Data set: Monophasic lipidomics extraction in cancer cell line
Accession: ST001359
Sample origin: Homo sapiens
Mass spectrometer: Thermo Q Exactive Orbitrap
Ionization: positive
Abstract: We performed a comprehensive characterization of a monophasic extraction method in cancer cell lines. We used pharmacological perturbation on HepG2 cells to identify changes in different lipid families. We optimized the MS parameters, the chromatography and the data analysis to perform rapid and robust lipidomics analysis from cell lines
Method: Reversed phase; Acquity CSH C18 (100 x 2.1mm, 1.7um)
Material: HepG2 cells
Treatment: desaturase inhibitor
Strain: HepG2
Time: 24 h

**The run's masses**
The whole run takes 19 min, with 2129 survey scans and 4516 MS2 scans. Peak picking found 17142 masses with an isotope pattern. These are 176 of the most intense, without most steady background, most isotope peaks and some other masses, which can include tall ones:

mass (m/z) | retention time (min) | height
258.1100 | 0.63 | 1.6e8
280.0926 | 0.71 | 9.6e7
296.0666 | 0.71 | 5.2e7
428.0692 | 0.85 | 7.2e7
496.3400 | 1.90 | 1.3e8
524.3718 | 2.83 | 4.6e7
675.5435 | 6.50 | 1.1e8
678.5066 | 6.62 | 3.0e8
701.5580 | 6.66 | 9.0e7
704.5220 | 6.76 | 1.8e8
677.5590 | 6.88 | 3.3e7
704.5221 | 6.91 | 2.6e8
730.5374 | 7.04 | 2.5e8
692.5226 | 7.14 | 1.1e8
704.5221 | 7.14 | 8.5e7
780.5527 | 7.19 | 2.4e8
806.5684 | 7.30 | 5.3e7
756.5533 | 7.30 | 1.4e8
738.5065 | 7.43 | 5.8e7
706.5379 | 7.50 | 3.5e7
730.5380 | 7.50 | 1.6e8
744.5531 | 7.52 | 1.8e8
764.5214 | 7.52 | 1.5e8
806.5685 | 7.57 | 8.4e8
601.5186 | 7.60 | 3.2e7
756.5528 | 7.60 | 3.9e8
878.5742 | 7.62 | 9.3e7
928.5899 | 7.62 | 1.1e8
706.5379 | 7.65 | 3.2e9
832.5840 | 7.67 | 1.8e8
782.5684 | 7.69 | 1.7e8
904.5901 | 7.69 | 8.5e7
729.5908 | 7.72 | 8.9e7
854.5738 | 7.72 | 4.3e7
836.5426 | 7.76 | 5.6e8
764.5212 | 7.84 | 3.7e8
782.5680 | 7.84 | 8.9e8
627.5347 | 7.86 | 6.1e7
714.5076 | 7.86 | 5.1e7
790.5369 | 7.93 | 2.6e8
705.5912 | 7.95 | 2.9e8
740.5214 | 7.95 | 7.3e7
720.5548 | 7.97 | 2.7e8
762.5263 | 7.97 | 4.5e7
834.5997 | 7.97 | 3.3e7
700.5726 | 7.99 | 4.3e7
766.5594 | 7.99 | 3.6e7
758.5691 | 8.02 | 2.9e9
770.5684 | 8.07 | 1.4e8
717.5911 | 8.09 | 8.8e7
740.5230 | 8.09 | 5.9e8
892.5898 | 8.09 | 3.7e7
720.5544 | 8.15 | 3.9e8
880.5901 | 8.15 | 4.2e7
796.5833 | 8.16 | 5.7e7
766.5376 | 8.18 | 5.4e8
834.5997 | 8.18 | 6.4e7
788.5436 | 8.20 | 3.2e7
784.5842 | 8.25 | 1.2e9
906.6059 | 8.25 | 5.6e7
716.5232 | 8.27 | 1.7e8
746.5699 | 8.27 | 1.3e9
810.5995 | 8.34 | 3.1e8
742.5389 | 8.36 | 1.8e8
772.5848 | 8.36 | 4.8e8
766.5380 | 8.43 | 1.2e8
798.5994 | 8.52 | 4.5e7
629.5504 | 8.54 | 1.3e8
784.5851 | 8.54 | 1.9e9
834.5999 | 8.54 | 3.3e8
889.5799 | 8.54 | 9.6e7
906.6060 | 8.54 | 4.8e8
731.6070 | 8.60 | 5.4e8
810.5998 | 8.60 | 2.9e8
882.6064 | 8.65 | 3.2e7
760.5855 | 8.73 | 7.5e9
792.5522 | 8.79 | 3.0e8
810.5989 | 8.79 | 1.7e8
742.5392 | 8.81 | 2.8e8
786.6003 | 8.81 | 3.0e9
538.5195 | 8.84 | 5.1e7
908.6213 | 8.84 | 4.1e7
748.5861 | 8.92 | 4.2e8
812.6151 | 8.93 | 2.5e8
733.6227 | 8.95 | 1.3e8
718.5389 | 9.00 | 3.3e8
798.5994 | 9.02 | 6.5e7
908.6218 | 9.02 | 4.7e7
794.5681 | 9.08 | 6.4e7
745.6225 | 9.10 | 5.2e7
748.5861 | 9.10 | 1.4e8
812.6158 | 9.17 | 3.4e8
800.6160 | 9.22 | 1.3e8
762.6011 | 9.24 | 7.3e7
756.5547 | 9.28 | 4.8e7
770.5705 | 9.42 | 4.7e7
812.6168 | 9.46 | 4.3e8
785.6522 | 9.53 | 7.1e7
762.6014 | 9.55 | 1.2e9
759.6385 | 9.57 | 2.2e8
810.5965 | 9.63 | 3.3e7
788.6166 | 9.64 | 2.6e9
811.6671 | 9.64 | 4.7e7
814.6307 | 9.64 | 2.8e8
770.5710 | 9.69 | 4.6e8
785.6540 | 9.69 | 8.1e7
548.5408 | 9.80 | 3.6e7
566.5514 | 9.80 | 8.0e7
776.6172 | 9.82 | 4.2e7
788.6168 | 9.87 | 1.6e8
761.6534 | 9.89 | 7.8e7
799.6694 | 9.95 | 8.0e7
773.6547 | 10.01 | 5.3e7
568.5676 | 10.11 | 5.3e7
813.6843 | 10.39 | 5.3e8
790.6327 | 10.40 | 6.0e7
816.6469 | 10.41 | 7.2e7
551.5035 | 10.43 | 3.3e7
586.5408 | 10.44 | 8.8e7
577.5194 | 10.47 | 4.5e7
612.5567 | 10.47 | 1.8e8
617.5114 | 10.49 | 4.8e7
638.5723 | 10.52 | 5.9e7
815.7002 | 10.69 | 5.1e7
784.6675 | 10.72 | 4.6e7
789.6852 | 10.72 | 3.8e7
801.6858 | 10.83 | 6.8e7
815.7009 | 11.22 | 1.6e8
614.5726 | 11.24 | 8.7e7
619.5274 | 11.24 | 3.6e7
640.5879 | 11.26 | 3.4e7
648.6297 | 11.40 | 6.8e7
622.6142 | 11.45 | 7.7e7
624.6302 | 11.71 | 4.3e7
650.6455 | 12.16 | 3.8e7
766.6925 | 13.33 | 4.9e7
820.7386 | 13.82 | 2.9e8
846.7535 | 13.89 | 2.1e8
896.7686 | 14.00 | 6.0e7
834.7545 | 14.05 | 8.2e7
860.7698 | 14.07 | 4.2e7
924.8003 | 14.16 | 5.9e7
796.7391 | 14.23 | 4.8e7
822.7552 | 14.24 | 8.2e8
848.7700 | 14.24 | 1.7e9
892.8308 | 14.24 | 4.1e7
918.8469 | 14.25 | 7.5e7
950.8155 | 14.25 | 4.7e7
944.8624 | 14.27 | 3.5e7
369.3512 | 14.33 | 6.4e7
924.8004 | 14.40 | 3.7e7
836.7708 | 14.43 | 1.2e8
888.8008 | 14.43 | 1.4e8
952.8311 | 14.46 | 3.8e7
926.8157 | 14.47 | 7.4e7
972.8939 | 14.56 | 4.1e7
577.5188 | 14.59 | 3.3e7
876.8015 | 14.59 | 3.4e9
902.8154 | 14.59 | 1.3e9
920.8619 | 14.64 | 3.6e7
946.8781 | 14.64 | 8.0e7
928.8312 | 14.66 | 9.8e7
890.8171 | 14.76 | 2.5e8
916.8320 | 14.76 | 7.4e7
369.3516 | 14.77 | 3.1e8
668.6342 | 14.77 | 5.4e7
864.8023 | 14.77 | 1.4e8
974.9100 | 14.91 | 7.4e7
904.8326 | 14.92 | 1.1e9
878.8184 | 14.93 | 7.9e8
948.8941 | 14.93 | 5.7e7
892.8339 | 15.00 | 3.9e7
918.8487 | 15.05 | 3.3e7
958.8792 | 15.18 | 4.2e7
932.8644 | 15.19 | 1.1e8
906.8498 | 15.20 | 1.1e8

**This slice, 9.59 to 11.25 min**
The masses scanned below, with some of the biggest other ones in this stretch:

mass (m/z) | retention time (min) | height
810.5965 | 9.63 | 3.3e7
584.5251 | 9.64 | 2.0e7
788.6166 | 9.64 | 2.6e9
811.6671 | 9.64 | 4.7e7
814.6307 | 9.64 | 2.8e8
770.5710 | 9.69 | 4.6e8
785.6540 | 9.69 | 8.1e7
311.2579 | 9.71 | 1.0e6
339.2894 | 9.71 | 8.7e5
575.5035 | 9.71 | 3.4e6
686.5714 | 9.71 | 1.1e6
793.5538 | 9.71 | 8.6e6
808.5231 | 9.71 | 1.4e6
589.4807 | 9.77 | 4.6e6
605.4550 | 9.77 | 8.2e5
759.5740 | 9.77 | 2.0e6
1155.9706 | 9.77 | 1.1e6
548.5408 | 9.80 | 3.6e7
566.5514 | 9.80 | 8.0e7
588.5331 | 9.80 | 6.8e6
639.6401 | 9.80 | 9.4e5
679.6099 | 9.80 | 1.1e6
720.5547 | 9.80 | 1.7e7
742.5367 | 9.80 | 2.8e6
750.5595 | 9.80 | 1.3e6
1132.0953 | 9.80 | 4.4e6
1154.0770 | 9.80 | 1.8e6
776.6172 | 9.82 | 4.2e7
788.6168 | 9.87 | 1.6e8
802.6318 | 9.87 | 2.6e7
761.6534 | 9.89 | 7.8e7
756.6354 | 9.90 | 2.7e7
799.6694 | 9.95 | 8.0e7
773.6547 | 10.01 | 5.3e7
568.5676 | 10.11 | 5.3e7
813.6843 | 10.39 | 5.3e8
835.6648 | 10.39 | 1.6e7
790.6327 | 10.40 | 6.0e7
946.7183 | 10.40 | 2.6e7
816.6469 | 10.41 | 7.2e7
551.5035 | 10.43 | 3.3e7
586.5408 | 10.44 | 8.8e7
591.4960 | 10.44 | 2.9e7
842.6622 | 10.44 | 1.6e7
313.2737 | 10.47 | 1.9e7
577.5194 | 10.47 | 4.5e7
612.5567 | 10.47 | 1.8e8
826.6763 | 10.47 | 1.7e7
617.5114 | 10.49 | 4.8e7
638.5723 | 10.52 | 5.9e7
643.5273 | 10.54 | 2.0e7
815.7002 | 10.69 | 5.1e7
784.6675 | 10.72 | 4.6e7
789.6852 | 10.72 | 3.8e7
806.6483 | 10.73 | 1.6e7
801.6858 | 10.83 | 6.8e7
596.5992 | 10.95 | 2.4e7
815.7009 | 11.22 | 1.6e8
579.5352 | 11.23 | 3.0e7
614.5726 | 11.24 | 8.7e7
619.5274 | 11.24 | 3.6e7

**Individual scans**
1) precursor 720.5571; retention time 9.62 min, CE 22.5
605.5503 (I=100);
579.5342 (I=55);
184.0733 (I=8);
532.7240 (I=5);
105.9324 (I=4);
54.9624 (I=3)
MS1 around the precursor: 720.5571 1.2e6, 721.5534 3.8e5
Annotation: Ion formula C39H79NO8P+; adduct and structure open. Confidence 1.00.
Fragment ions: 184.0733 C5H15NO4P+ | 579.5342 C37H71O4+ (C2H8NO4P lost)

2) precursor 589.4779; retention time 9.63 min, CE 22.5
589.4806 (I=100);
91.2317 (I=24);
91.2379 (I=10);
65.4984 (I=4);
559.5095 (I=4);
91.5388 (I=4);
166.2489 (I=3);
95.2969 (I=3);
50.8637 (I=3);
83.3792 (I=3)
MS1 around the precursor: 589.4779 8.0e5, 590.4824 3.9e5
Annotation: Ion formula C35H66NaO5+; adduct and structure open. Another ion of the same compound would help confirm this.

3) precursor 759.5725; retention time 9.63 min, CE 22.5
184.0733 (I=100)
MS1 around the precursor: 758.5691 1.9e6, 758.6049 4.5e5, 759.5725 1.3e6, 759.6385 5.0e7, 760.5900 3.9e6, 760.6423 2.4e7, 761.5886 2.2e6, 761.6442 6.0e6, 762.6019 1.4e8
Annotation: Ion formula C42H81NO8P+; adduct and structure open. What was isolated is the M+1 isotope of that ion. Confidence 0.98. The spectrum may be mixed.

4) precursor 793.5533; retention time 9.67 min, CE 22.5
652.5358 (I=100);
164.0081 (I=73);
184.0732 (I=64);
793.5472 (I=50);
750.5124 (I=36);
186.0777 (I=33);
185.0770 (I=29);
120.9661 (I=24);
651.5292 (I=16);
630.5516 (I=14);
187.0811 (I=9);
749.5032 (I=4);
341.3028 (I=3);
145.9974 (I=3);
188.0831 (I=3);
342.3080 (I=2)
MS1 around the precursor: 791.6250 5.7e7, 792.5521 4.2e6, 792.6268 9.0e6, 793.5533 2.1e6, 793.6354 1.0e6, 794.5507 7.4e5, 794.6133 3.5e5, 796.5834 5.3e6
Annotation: Best ion formula, uncertain: C43H80NNaO8P+. Confidence 0.80. Likely class: Glycerophospholipids. What was isolated is the M+1 isotope of that ion.

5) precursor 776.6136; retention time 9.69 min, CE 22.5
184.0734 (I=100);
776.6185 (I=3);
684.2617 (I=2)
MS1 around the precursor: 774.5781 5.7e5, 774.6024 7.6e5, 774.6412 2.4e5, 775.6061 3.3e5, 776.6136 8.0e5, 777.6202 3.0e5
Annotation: Fragments are those of a phosphatidylcholine. Mass fits PC 35:0, C43H86NO8P, as [M+H]+. Sum composition; the individual chains are not resolved.
Fragment ions: 184.0734 C5H15NO4P+ | 776.6185 C43H87NO8P+ precursor

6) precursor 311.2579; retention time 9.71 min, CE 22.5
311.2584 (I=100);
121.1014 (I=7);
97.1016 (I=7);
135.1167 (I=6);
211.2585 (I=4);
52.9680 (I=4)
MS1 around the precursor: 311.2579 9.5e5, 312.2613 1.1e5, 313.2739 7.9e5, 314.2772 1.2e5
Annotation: Best ion formula, uncertain: C19H35O3+. Confidence 0.90.
Fragment ions: 97.1016 C7H13+ | 121.1014 C9H13+ (C10H22O3 lost) | 135.1167 C10H15+ (C9H20O3 lost) | 311.2584 C19H35O3+ precursor

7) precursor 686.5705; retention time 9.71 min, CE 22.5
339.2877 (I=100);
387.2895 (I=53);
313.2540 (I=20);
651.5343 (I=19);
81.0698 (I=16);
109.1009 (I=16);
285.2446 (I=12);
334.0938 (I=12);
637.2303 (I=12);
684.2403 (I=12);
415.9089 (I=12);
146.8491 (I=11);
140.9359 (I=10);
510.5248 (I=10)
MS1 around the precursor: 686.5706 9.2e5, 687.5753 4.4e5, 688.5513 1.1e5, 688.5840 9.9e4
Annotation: Level 3: DG 18:1_22:5 | C43H72O5 | [M+NH4]+.
Fragment ions: 81.0698 C6H9+ | 109.1009 C8H13+ | 285.2446 C20H31N+• | 313.2540 C22H33O+ | 339.2877 C21H39O3+ | 387.2895 C25H39O3+ | 510.5248 C33H68NO2+ (C10H8O3 lost) | 651.5343 C43H71O4+ (H2O + NH3 lost)

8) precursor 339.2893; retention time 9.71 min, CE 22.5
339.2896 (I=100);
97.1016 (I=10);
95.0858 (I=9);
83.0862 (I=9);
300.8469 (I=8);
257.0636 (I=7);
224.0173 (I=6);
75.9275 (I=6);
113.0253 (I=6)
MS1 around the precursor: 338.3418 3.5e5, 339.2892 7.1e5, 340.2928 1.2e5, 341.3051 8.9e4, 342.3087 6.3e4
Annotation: Best ion formula, uncertain: C21H39O3+.

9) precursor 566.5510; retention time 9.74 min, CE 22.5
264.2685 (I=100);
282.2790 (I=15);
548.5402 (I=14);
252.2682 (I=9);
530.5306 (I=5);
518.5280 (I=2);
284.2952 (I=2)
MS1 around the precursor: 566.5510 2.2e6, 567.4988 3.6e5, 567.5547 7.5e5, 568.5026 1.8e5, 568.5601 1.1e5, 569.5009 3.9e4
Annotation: Cer 18:1;O2/18:0, C36H71NO3, [M+H]+; ceramide by its class-specific fragments.
Fragment ions: 252.2682 C17H34N+ | 264.2685 C18H34N+ | 282.2790 C18H36NO+ | 530.5306 C36H68NO+ (2 H2O lost) | 548.5402 C36H70NO2+ (H2O lost)

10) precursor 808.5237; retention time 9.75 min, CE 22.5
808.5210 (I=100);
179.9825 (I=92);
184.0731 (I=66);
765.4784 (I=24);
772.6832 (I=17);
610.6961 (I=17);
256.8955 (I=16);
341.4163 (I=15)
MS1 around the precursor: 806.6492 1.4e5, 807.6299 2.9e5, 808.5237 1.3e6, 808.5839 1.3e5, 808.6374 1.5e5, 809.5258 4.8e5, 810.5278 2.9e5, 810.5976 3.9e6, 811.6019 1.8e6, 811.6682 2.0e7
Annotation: Tentatively the lipid PE 38:3 (C43H80NO8P, [M+K]+). Another ion of the same compound would help confirm this. Confidence 0.64.
Fragment ions: 179.9825 C2H8KNO4P+ | 765.4784 C41H75KO8P+ (C2H5N lost) | 808.5210 C43H80KNO8P+ precursor

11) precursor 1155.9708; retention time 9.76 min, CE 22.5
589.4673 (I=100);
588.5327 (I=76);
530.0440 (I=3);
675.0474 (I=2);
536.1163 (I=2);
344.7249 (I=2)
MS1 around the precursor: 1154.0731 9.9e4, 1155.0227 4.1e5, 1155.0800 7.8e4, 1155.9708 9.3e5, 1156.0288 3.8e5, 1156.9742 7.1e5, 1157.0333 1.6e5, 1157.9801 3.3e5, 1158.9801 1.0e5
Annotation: Elutes with scan 2, and together they fit one molecule, C35H66O5, as [M+Na]+ there and [2M+Na]+ here. That would make the ion C70H132NaO10+.

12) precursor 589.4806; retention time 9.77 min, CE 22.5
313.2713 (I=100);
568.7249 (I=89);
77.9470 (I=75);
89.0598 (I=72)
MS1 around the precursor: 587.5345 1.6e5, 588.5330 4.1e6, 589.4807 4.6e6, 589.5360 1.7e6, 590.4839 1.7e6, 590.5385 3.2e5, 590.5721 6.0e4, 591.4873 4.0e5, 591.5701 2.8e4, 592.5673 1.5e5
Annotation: Ion formula C35H66NaO5+; adduct and structure open. Another ion of the same compound would help confirm this.

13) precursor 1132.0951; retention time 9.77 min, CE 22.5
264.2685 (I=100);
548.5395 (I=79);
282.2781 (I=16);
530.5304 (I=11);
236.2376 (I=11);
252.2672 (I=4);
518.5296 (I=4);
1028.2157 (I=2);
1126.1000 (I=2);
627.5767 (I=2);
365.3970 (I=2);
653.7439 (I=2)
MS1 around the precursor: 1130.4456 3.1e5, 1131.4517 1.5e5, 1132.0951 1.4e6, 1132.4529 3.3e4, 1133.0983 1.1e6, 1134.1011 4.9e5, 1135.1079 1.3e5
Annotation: Comes out with scan 9, and the two masses fit one molecule, C36H71NO3, as [M+H]+ there and [2M+H]+ here. That would make the ion C72H143N2O6+.
Fragment ions: 236.2376 C16H30N+ | 264.2685 C18H34N+ | 282.2781 C18H36NO+

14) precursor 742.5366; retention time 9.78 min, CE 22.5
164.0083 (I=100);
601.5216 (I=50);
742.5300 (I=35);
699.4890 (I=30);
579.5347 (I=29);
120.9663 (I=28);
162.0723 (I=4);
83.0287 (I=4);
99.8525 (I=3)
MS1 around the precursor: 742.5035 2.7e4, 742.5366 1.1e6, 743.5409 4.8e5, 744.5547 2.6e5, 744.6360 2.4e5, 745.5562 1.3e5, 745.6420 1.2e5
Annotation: Tentatively the lipid PE 34:0 (C39H78NO8P, [M+Na]+). Confidence 0.58.
Fragment ions: 164.0083 C2H8NNaO4P+ | 742.5300 C39H78NNaO8P+ precursor

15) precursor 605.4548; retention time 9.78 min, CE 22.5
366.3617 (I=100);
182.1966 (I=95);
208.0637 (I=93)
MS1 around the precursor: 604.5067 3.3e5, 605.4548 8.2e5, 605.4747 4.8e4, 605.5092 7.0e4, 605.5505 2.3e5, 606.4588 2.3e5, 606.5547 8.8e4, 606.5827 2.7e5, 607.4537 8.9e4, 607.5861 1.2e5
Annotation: Elutes with scan 2, and the two masses fit one molecule, C35H66O5, as [M+Na]+ there and [M+K]+ here. That would make the ion C35H66KO5+.

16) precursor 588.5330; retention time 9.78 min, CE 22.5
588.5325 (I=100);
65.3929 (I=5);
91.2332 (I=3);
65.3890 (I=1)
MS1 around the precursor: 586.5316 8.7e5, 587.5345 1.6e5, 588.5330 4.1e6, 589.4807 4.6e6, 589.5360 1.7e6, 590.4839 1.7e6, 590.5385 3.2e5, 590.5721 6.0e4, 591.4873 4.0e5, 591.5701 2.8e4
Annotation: Comes out with scan 9, and together they fit one molecule, C36H71NO3, as [M+H]+ there and [M+Na]+ here. The ion is then C36H71NNaO3+.

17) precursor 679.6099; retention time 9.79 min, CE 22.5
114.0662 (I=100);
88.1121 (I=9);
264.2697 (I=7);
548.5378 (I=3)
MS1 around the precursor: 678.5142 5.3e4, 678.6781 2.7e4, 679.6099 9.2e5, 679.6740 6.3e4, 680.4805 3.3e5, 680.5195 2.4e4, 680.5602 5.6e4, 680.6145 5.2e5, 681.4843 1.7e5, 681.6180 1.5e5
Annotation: Fragments with one fitting formula: 88.1121 C5H14N+. Candidate ion formulas, none certain: C40H79N4O4+ 0.14. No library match.

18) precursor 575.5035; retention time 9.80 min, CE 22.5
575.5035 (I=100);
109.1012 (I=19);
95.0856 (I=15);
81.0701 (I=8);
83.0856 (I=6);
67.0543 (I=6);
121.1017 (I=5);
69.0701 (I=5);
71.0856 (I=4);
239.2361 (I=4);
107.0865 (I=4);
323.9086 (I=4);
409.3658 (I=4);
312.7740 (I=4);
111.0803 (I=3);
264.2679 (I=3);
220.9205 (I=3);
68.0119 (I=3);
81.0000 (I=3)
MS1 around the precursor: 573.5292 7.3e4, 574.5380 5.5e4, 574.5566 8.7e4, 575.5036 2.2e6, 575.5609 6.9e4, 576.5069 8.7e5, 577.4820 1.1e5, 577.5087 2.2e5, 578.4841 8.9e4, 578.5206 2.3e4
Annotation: Best ion formula, uncertain: C37H67O4+. Confidence 0.56.
Fragment ions: 67.0543 C5H7+ | 69.0701 C5H9+ | 71.0856 C5H11+ | 81.0701 C6H9+ | 83.0856 C6H11+ | 95.0856 C7H11+ | 109.1012 C8H13+ | 111.0803 C7H11O+ | 121.1017 C9H13+ | 239.2361 C16H31O+ | 409.3658 C26H49O3+ (C11H18O lost) | 575.5035 C37H67O4+ precursor

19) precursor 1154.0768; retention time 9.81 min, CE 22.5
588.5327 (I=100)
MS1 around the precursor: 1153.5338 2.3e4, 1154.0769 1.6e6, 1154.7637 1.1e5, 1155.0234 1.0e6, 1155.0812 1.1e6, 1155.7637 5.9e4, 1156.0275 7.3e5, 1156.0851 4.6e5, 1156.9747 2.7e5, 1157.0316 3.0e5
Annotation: Appears at about the same time as scan 9, and together they fit one molecule, C36H71NO3, as [M+H]+ there and [2M+Na]+ here. That would make the ion C72H142N2NaO6+.

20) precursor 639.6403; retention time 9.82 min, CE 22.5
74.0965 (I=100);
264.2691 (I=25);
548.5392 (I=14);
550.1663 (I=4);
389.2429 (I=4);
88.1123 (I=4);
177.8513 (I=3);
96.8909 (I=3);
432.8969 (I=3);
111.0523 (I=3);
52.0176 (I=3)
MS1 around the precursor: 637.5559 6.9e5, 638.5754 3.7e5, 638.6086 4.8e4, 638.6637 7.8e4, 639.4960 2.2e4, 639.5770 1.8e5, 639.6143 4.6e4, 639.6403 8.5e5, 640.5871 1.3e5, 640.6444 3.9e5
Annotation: Candidate ion formulas, none certain: C40H83N2O3+ 0.58. The first would be C40H82N2O3 as [M+H]+. If C40H83N2O3+: assigned ions: 264.2691 C18H34N+, 74.0965 C4H12N+. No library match.

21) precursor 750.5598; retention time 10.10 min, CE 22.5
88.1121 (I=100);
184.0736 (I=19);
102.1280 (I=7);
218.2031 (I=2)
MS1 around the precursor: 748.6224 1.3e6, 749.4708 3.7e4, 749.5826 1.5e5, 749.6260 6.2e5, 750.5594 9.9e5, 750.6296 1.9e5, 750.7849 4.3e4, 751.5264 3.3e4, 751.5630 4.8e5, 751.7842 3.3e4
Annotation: Fragments with one fitting formula: 102.1280 C6H16N+, 88.1121 C5H14N+. Candidate ion formulas, none certain: C47H77NO4P+ 0.13. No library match.

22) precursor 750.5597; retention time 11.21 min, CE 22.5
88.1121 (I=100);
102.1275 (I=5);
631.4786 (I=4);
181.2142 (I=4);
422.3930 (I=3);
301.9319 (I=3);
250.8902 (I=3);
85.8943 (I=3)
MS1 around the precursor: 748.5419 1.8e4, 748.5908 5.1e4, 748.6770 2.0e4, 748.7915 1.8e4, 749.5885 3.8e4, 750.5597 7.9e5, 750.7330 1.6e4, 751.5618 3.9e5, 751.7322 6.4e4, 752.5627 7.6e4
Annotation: Fragments with one fitting formula: 102.1275 C6H16N+, 88.1121 C5H14N+. No formula scored well. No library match.

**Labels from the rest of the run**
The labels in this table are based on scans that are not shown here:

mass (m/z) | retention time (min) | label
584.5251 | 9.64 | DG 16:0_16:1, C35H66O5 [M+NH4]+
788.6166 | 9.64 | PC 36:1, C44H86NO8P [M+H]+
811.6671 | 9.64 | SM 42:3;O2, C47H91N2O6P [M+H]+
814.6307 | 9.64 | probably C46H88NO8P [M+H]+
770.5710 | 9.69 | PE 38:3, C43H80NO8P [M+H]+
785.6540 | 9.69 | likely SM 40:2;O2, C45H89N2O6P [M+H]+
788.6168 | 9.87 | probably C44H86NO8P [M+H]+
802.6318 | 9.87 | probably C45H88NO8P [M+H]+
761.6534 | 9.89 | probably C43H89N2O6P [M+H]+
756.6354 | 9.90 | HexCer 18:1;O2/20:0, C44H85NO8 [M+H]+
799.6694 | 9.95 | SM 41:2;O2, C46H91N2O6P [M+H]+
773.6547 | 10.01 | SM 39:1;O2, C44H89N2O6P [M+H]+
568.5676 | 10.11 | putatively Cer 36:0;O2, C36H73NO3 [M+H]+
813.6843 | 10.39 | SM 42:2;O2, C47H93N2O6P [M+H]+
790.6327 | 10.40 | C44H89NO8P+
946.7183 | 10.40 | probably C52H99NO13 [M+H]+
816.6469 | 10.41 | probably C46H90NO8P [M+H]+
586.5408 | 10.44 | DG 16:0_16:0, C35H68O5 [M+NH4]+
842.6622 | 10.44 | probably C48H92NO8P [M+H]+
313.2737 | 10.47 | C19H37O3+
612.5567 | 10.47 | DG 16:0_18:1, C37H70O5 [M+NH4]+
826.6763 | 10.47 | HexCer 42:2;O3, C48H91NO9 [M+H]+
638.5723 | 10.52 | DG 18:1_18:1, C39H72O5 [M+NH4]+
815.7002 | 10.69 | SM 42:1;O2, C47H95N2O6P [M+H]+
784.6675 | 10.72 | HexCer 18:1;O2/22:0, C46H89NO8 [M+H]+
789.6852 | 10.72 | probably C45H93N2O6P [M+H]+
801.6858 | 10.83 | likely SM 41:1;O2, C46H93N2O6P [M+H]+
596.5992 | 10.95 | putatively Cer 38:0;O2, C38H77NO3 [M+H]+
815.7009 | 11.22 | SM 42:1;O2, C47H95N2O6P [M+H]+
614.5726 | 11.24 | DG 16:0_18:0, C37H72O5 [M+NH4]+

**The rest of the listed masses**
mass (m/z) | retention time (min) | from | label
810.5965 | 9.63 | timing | probably [M+Na]+ of the molecule that gives 788.6166 (PC 36:1)
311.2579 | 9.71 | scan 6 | tentatively C19H35O3+
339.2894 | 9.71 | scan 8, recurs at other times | tentatively C21H39O3+ (perhaps background, or a peak's tail)
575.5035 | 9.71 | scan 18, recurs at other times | tentatively C37H67O4+ (perhaps background, or a peak's tail)
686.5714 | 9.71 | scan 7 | DG 18:1_22:5, C43H72O5 [M+NH4]+
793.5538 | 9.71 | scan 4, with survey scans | probably an isotope peak of 792.5508
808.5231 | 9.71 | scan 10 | tentatively PE 38:3, C43H80NO8P [M+K]+
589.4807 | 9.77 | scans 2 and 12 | probably C35H66NaO5+, which with 605.4550 and 1155.9706 fits [M+Na]+ of C35H66O5
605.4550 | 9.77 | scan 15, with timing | probably [M+K]+ of the molecule that gives 589.4807 (C35H66O5)
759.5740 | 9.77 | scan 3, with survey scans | probably an isotope peak of 758.5707
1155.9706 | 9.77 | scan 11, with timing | probably [2M+Na]+ of the molecule that gives 589.4807 (C35H66O5)
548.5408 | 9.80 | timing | probably [M+H-H2O]+ of the molecule that gives 566.5514 (Cer 18:1;O2/18:0)
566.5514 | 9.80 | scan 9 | Cer 18:1;O2/18:0, C36H71NO3 [M+H]+
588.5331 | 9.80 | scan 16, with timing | probably [M+Na]+ of the molecule that gives 566.5514 (Cer 18:1;O2/18:0)
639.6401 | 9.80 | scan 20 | unknown
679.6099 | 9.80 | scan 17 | unknown
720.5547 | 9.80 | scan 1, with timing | probably [M+H]+ of the molecule that gives 742.5367 (tentatively PE 34:0)
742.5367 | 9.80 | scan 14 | tentatively PE 34:0, C39H78NO8P [M+Na]+
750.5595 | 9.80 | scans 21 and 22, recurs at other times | unknown (perhaps background, or a peak's tail)
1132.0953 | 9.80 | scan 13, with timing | probably [2M+H]+ of the molecule that gives 566.5514 (Cer 18:1;O2/18:0)
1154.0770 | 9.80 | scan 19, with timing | probably [2M+Na]+ of the molecule that gives 566.5514 (Cer 18:1;O2/18:0)
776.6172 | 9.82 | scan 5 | PC 35:0, C43H86NO8P [M+H]+
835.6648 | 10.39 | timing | probably [M+Na]+ of the molecule that gives 813.6843 (SM 42:2;O2)
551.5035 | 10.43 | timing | probably [M+H-H2O]+ of the molecule that gives 586.5408 (DG 16:0_16:0)
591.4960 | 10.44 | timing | probably [M+Na]+ of the molecule that gives 586.5408 (DG 16:0_16:0)
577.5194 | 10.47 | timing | probably [M+H-H2O]+ of the molecule that gives 612.5567 (DG 16:0_18:1)
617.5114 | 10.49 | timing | probably [M+Na]+ of the molecule that gives 612.5567 (DG 16:0_18:1)
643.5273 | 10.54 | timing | probably [M+Na]+ of the molecule that gives 638.5723 (DG 18:1_18:1)
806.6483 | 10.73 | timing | probably [M+Na]+ of the molecule that gives 784.6675 (HexCer 18:1;O2/22:0)
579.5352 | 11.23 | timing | probably [M+H-H2O]+ of the molecule that gives 614.5726 (DG 16:0_18:0)
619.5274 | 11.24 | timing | probably [M+Na]+ of the molecule that gives 614.5726 (DG 16:0_18:0)

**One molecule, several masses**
- At 9.64 min, 2 masses probably come from one molecule, PC 36:1 (C44H86NO8P): 788.6166 [M+H]+ and 810.5965 [M+Na]+.
- At 9.77 min, 3 masses probably come from one molecule, C35H66O5: 589.4807 [M+Na]+, 605.4550 [M+K]+ and 1155.9706 [2M+Na]+.
- At 9.80 min, 5 masses probably come from one molecule, Cer 18:1;O2/18:0 (C36H71NO3): 566.5514 [M+H]+, 588.5331 [M+Na]+, 548.5408 [M+H-H2O]+, 1132.0953 [2M+H]+ and 1154.0770 [2M+Na]+.
- At 9.80 min, 2 masses probably come from one molecule, tentatively PE 34:0 (C39H78NO8P): 742.5367 [M+Na]+ and 720.5547 [M+H]+.
- At 10.39 min, 2 masses probably come from one molecule, SM 42:2;O2 (C47H93N2O6P): 813.6843 [M+H]+ and 835.6648 [M+Na]+.
- At 10.44 min, 3 masses probably come from one molecule, DG 16:0_16:0 (C35H68O5): 586.5408 [M+NH4]+, 591.4960 [M+Na]+ and 551.5035 [M+H-H2O]+.
- At 10.47 min, 3 masses probably come from one molecule, DG 16:0_18:1 (C37H70O5): 612.5567 [M+NH4]+, 617.5114 [M+Na]+ and 577.5194 [M+H-H2O]+.
- At 10.52 min, 2 masses probably come from one molecule, DG 18:1_18:1 (C39H72O5): 638.5723 [M+NH4]+ and 643.5273 [M+Na]+.
- At 10.72 min, 2 masses probably come from one molecule, HexCer 18:1;O2/22:0 (C46H89NO8): 784.6675 [M+H]+ and 806.6483 [M+Na]+.
- At 11.24 min, 3 masses probably come from one molecule, DG 16:0_18:0 (C37H72O5): 614.5726 [M+NH4]+, 619.5274 [M+Na]+ and 579.5352 [M+H-H2O]+.